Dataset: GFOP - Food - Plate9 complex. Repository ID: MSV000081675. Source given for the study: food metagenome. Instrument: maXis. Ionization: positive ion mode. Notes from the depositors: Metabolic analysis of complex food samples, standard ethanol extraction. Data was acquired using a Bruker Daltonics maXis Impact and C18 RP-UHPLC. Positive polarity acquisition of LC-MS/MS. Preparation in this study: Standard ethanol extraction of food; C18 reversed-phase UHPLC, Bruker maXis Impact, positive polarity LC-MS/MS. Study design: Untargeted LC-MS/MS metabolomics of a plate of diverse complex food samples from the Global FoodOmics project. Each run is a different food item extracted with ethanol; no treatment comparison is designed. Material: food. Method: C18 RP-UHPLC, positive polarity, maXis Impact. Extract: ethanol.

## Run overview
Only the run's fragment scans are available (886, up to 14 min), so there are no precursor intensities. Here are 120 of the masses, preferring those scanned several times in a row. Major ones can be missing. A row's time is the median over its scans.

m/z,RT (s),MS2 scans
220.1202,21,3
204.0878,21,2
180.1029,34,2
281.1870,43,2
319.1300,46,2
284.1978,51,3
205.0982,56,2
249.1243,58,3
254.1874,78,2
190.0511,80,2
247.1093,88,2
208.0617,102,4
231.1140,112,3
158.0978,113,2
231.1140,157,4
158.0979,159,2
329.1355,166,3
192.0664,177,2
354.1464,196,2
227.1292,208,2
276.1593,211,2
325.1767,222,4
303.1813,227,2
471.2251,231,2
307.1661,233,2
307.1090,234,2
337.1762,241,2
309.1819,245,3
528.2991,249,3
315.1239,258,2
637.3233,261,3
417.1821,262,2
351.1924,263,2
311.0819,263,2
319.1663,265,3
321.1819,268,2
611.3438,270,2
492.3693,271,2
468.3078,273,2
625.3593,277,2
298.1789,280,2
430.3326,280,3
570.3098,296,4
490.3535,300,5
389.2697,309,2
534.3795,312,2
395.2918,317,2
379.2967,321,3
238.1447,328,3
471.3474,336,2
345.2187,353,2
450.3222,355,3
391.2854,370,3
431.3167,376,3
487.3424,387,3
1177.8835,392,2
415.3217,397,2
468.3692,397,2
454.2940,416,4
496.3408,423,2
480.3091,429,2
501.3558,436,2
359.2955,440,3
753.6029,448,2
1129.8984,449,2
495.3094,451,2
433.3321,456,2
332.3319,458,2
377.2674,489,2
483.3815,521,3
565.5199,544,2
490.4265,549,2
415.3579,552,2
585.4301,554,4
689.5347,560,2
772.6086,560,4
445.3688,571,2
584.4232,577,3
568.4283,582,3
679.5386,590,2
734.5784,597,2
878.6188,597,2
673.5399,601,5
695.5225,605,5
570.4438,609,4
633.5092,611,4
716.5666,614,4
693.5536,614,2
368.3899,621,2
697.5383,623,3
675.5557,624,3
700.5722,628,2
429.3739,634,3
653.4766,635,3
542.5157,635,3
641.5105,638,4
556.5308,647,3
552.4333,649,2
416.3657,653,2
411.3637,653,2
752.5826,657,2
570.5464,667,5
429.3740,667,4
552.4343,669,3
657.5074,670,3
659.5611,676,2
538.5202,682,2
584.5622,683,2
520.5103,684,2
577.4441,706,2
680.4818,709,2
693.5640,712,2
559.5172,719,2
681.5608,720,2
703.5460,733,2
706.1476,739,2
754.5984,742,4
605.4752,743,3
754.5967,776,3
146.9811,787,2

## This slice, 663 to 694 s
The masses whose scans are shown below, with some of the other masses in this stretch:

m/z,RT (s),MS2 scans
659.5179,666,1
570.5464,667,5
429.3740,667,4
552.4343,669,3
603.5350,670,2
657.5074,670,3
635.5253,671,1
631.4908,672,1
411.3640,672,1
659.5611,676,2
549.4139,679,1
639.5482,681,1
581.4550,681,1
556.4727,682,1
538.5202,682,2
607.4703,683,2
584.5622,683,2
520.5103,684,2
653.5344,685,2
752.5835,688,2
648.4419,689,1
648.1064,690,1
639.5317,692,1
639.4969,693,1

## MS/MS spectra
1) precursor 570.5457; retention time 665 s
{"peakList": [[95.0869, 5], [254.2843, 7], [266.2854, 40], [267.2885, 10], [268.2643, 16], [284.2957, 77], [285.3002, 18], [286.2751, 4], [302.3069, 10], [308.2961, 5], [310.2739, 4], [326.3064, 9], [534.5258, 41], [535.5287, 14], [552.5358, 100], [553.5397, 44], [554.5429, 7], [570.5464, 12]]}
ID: Tentatively the lipid Cer 35:0;O3 (C35H71NO4, [M+H]+).
Peak formulas, by exact mass: 570.5464 C35H72NO4+ (precursor); 552.5358 C35H70NO3+ loss of H2O; 534.5258 C35H68NO2+ loss of 2 H2O; 326.3064 C20H40NO2+; 308.2961 C20H38NO+; 302.3069 C18H40NO2+; 284.2957 C18H38NO+; 268.2643 C17H34NO+; 266.2854 C18H36N+; 95.0869 C7H11+

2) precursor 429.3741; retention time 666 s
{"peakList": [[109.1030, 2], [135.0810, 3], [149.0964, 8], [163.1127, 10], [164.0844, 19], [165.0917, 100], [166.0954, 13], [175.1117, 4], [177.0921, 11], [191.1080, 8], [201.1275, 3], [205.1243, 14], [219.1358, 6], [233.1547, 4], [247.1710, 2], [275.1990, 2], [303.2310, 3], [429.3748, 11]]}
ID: Composition C29H49O2+; not identified further. Class: Prenol lipids.
Peak formulas, by exact mass: 429.3748 C29H49O2+ (precursor); 205.1243 C13H17O2+; 191.1080 C12H15O2+; 177.0921 C11H13O2+; 165.0917 C10H13O2+; 164.0844 C10H12O2+•; 163.1127 C11H15O+; 149.0964 C10H13O+

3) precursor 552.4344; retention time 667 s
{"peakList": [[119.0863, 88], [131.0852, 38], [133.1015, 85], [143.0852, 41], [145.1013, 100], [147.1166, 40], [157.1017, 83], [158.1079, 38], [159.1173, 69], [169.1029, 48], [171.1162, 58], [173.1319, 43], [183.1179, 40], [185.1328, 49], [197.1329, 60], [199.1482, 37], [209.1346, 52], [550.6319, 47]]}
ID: Low-mass fragments fit 169.1029 C13H13+, 159.1173 C12H15+, 157.1017 C12H13+, 145.1013 C11H13+, 133.1015 C10H13+, 119.0863 C9H11+.

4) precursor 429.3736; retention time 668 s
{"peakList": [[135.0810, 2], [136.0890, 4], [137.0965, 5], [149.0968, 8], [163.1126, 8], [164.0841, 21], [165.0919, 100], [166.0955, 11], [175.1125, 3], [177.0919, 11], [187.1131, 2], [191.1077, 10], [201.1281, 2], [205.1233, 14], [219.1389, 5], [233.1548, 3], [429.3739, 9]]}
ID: Ion C29H49O2+, likely [M+H]+ of C29H48O2; structure open.
Peak formulas, by exact mass: 429.3739 C29H49O2+ (precursor); 219.1389 C14H19O2+; 205.1233 C13H17O2+; 191.1077 C12H15O2+; 177.0919 C11H13O2+; 165.0919 C10H13O2+; 164.0841 C10H12O2+•; 163.1126 C11H15O+; 149.0968 C10H13O+; 137.0965 C9H13O+

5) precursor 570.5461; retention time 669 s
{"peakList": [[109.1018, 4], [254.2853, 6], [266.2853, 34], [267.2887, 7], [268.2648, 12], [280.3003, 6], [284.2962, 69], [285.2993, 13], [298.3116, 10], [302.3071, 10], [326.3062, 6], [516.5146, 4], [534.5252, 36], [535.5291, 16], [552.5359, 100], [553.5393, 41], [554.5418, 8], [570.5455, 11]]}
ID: Tentatively the lipid Cer 35:0;O3 (C35H71NO4, [M+H]+).
Peak formulas, by exact mass: 570.5455 C35H72NO4+ (precursor); 552.5359 C35H70NO3+ loss of H2O; 534.5252 C35H68NO2+ loss of 2 H2O; 516.5146 C35H66NO+ loss of 3 H2O; 326.3062 C20H40NO2+; 302.3071 C18H40NO2+; 298.3116 C19H40NO+; 284.2962 C18H38NO+; 280.3003 C19H38N+; 268.2648 C17H34NO+; 266.2853 C18H36N+; 254.2853 C17H36N+; 109.1018 C8H13+

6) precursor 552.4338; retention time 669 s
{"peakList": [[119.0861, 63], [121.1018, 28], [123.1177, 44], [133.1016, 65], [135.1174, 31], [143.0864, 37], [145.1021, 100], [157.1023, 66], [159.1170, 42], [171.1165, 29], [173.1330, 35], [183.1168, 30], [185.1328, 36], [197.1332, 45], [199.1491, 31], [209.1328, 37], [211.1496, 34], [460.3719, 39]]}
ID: Low-mass fragments fit 173.1330 C13H17+, 159.1170 C12H15+, 157.1023 C12H13+, 145.1021 C11H13+, 143.0864 C11H11+, 135.1174 C10H15+, 133.1016 C10H13+, 123.1177 C9H15+, 121.1018 C9H13+, 119.0861 C9H11+.

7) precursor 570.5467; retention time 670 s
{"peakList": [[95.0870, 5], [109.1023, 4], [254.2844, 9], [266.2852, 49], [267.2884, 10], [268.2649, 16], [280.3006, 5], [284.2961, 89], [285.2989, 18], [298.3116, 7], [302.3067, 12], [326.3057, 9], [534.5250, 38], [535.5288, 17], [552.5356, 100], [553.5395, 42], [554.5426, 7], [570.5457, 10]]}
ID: Tentatively the lipid Cer 35:0;O3 (C35H71NO4, [M+H]+).
Peak formulas, by exact mass: 570.5457 C35H72NO4+ (precursor); 552.5356 C35H70NO3+ loss of H2O; 534.5250 C35H68NO2+ loss of 2 H2O; 326.3057 C20H40NO2+; 302.3067 C18H40NO2+; 298.3116 C19H40NO+; 284.2961 C18H38NO+; 280.3006 C19H38N+; 268.2649 C17H34NO+; 266.2852 C18H36N+; 254.2844 C17H36N+; 109.1023 C8H13+; 95.0870 C7H11+

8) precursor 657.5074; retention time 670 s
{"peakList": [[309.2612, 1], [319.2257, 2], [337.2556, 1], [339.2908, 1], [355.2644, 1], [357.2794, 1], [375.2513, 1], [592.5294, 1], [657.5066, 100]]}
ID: Tentative composition C39H70NaO6+.
Peak formulas, by exact mass: 657.5066 C39H70NaO6+ (precursor); 375.2513 C21H36NaO4+; 337.2556 C24H33O+; 319.2257 C18H32NaO3+; 309.2612 C23H33+

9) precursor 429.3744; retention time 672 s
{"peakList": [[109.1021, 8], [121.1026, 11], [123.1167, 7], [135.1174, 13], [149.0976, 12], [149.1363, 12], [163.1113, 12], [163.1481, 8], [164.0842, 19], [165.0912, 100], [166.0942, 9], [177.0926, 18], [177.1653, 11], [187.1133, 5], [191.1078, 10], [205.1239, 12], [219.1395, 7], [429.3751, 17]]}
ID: [M+H]+ of C29H48O2; a weak lead is C=C(C)C(CCC(C)CCCC(C)C)CCC1(C)CCc2c(C)c(O)c(C)c(C)c2O1 or something close to it. Class: Prenol lipids.
Peak formulas, by exact mass: 429.3751 C29H49O2+ (precursor); 219.1395 C14H19O2+; 205.1239 C13H17O2+; 191.1078 C12H15O2+; 187.1133 C13H15O+; 177.1653 C13H21+; 177.0926 C11H13O2+; 165.0912 C10H13O2+; 164.0842 C10H12O2+•; 149.0976 C10H13O+; 135.1174 C10H15+; 123.1167 C9H15+; 121.1026 C9H13+; 109.1021 C8H13+

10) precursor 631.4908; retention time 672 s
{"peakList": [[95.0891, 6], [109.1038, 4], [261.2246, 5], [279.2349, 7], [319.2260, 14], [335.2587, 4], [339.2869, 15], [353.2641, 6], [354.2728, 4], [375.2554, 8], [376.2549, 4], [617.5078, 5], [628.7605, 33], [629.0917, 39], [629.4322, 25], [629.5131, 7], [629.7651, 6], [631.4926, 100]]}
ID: Tentative composition C37H68NaO6+.

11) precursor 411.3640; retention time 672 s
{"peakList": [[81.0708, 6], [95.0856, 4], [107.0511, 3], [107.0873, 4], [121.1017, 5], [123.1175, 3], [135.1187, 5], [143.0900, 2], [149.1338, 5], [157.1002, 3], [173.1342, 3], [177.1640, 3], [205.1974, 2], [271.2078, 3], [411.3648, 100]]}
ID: Tentative composition C29H47O+.
Peak formulas, by exact mass: 411.3648 C29H47O+ (precursor); 271.2078 C19H27O+ loss of C10H20; 205.1974 C15H25+; 177.1640 C13H21+; 173.1342 C13H17+; 149.1338 C11H17+; 123.1175 C9H15+; 121.1017 C9H13+; 95.0856 C7H11+; 81.0708 C6H9+

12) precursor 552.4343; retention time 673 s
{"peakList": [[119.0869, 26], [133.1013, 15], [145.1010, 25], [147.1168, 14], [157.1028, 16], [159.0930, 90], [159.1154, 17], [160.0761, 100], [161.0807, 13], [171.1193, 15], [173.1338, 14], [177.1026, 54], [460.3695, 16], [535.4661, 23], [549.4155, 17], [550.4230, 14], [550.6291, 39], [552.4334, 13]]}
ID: Low-mass fragments fit 173.1338 C13H17+, 159.0930 C10H11N2+, 157.1028 C12H13+, 147.1168 C11H15+, 133.1013 C10H13+, 119.0869 C9H11+.

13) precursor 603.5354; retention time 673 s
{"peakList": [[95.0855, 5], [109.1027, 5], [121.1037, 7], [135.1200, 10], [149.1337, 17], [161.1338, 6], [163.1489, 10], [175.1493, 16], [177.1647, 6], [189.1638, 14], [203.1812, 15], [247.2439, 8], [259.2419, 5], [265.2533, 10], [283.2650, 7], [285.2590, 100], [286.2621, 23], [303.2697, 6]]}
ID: Candidate ion formulas, none certain: C39H71O4+ 0.67. If right, neutral C39H70O4, [M+H]+. Assuming C39H71O4+: peaks explained: 303.2697 C21H35O+, 285.2590 C21H33+, 283.2650 C18H35O2+, 265.2533 C18H33O+, 247.2439 C18H31+, 203.1812 C15H23+, 189.1638 C14H21+, 177.1647 C13H21+, 175.1493 C13H19+, 163.1489 C12H19+, 161.1338 C12H17+, 149.1337 C11H17+, 109.1027 C8H13+, 95.0855 C7H11+.

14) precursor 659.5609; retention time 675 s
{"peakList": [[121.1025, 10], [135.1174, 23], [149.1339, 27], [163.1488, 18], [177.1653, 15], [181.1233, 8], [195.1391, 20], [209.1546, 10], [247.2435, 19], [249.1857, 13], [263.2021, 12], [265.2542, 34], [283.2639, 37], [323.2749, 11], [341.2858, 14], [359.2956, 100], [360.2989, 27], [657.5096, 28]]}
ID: Ion C42H75O5+, likely [M+H]+ of C42H74O5; structure open. Class: Steroids and steroid derivatives.
Peak formulas, by exact mass: 359.2956 C24H39O2+; 341.2858 C24H37O+; 323.2749 C24H35+; 283.2639 C18H35O2+; 265.2542 C18H33O+; 263.2021 C17H27O2+; 249.1857 C16H25O2+; 247.2435 C18H31+; 209.1546 C13H21O2+; 195.1391 C12H19O2+; 181.1233 C11H17O2+; 177.1653 C13H21+; 163.1488 C12H19+; 149.1339 C11H17+; 135.1174 C10H15+; 121.1025 C9H13+

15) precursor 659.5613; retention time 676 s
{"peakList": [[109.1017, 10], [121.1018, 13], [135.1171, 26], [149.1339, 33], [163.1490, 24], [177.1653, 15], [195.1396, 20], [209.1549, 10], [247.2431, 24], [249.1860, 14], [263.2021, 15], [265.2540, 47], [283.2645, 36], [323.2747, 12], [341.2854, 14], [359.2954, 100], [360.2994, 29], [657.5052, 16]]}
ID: Ion C42H75O5+, likely [M+H]+ of C42H74O5; structure open. Class: Steroids and steroid derivatives.
Peak formulas, by exact mass: 359.2954 C24H39O2+; 341.2854 C24H37O+; 323.2747 C24H35+; 283.2645 C18H35O2+; 265.2540 C18H33O+; 263.2021 C17H27O2+; 249.1860 C16H25O2+; 247.2431 C18H31+; 209.1549 C13H21O2+; 195.1396 C12H19O2+; 177.1653 C13H21+; 163.1490 C12H19+; 149.1339 C11H17+; 135.1171 C10H15+; 121.1018 C9H13+; 109.1017 C8H13+

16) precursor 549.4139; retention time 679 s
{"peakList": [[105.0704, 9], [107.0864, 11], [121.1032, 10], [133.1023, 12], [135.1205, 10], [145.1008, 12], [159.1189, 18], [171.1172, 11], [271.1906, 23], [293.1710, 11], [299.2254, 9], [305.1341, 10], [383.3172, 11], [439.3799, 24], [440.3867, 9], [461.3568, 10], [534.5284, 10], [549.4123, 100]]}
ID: Tentative composition C31H58NaO6+.
Peak formulas, by exact mass: 549.4123 C31H58NaO6+ (precursor); 171.1172 C13H15+; 133.1023 C10H13+; 107.0864 C8H11+; 105.0704 C8H9+

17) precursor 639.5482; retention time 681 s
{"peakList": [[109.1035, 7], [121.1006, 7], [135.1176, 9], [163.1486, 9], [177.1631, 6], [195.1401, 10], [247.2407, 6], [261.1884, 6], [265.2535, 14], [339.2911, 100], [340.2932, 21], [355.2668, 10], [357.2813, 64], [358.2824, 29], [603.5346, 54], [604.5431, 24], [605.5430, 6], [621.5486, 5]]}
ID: Low-mass fragments fit 163.1486 C12H19+, 135.1176 C10H15+.

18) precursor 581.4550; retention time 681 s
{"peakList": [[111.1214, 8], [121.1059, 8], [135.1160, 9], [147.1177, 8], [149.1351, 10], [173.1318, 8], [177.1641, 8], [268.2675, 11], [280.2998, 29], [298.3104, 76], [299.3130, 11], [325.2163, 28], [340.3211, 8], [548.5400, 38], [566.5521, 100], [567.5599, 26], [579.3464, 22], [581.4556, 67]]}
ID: Low-mass fragments fit 147.1177 C11H15+.

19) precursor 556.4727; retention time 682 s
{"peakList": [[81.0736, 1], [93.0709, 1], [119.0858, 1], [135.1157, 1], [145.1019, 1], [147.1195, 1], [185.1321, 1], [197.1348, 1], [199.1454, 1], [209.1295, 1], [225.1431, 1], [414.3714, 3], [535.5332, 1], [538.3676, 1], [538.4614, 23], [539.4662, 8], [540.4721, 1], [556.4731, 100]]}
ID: Low-mass fragments fit 119.0858 C9H11+, 93.0709 C7H9+.

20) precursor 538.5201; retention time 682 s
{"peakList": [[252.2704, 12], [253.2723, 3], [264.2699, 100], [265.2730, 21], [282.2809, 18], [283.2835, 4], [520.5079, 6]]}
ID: [M+H]+ of Cer 18:1;O2/16:0, C34H67NO3 (rule-based lipid annotation).
Peak formulas, by exact mass: 282.2809 C18H36NO+; 264.2699 C18H34N+; 252.2704 C17H34N+

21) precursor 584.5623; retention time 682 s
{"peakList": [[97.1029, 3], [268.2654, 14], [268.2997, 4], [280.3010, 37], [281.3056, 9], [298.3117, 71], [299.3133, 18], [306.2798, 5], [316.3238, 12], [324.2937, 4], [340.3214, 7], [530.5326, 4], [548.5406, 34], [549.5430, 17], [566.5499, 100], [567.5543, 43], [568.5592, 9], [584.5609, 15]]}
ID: Composition C36H74NO4+; not identified further.

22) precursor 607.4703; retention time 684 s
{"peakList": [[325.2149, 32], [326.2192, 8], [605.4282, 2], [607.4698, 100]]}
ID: Composition C38H64NaO4+; not identified further.
Peak formulas, by exact mass: 607.4698 C38H64NaO4+ (precursor); 325.2149 C20H30NaO2+

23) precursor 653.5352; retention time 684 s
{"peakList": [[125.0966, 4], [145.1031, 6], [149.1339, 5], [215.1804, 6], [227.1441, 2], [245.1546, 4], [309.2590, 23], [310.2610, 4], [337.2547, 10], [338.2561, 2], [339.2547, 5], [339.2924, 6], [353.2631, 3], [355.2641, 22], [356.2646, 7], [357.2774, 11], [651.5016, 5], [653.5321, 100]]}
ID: Low-mass fragments fit 149.1339 C11H17+.

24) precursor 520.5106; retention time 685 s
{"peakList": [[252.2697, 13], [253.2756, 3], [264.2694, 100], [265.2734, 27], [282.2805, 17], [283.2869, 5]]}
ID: Elutes with scan 20, and together they fit one molecule, C34H67NO3, as [M+H]+ there and [M+H-H2O]+ here. [M+H-H2O]+ of Cer 18:1;O2/16:0, C34H67NO3 (rule-based lipid annotation).
Peak formulas, by exact mass: 282.2805 C18H36NO+; 264.2694 C18H34N+; 252.2697 C17H34N+

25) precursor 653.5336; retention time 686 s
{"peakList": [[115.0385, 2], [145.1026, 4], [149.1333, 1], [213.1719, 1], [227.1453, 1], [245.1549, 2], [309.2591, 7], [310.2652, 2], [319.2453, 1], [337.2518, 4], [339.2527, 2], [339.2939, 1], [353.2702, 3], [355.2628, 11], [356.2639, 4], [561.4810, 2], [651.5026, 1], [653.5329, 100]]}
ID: Low-mass fragments fit 149.1333 C11H17+, 145.1026 C11H13+.

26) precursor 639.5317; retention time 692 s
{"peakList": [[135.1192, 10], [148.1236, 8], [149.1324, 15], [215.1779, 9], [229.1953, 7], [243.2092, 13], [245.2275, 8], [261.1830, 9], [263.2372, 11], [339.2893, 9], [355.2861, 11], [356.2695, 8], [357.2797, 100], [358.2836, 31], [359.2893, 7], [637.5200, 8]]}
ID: Tentative composition C42H71O4+.
Peak formulas, by exact mass: 357.2797 C24H37O2+; 355.2861 C21H39O4+; 263.2372 C18H31O+; 245.2275 C18H29+; 229.1953 C17H25+

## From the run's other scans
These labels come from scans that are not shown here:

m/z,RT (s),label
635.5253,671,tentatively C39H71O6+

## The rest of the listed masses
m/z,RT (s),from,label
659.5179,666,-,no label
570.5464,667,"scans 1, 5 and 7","tentatively Cer 35:0;O3, C35H71NO4 [M+H]+"
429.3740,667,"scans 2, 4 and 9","tentatively C=C(C)C(CCC(C)CCCC(C)C)CCC1(C)CCc2c(C)c(O)c(C)c(C)c2O1 or an isomer, C29H48O2 [M+H]+"
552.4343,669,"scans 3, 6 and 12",no label
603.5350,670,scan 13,no label
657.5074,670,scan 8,tentatively C39H70NaO6+
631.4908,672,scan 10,tentatively C37H68NaO6+
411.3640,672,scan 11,tentatively C29H47O+
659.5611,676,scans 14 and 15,probably C42H74O5 [M+H]+
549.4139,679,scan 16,tentatively C31H58NaO6+
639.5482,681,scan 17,no label
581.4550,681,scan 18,no label
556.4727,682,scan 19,no label
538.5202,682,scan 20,"Cer 18:1;O2/16:0, C34H67NO3 [M+H]+"
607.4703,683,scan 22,C38H64NaO4+
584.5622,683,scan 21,probably C36H74NO4+
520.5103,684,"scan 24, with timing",probably [M+H-H2O]+ of the molecule that gives 538.5202 (Cer 18:1;O2/16:0)
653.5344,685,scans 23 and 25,no label
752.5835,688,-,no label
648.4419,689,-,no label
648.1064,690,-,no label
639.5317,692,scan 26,tentatively C42H71O4+
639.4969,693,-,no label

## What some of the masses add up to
- At 682 s, 2 masses probably come from one molecule, Cer 18:1;O2/16:0 (C34H67NO3): 538.5202 [M+H]+ and 520.5103 [M+H-H2O]+.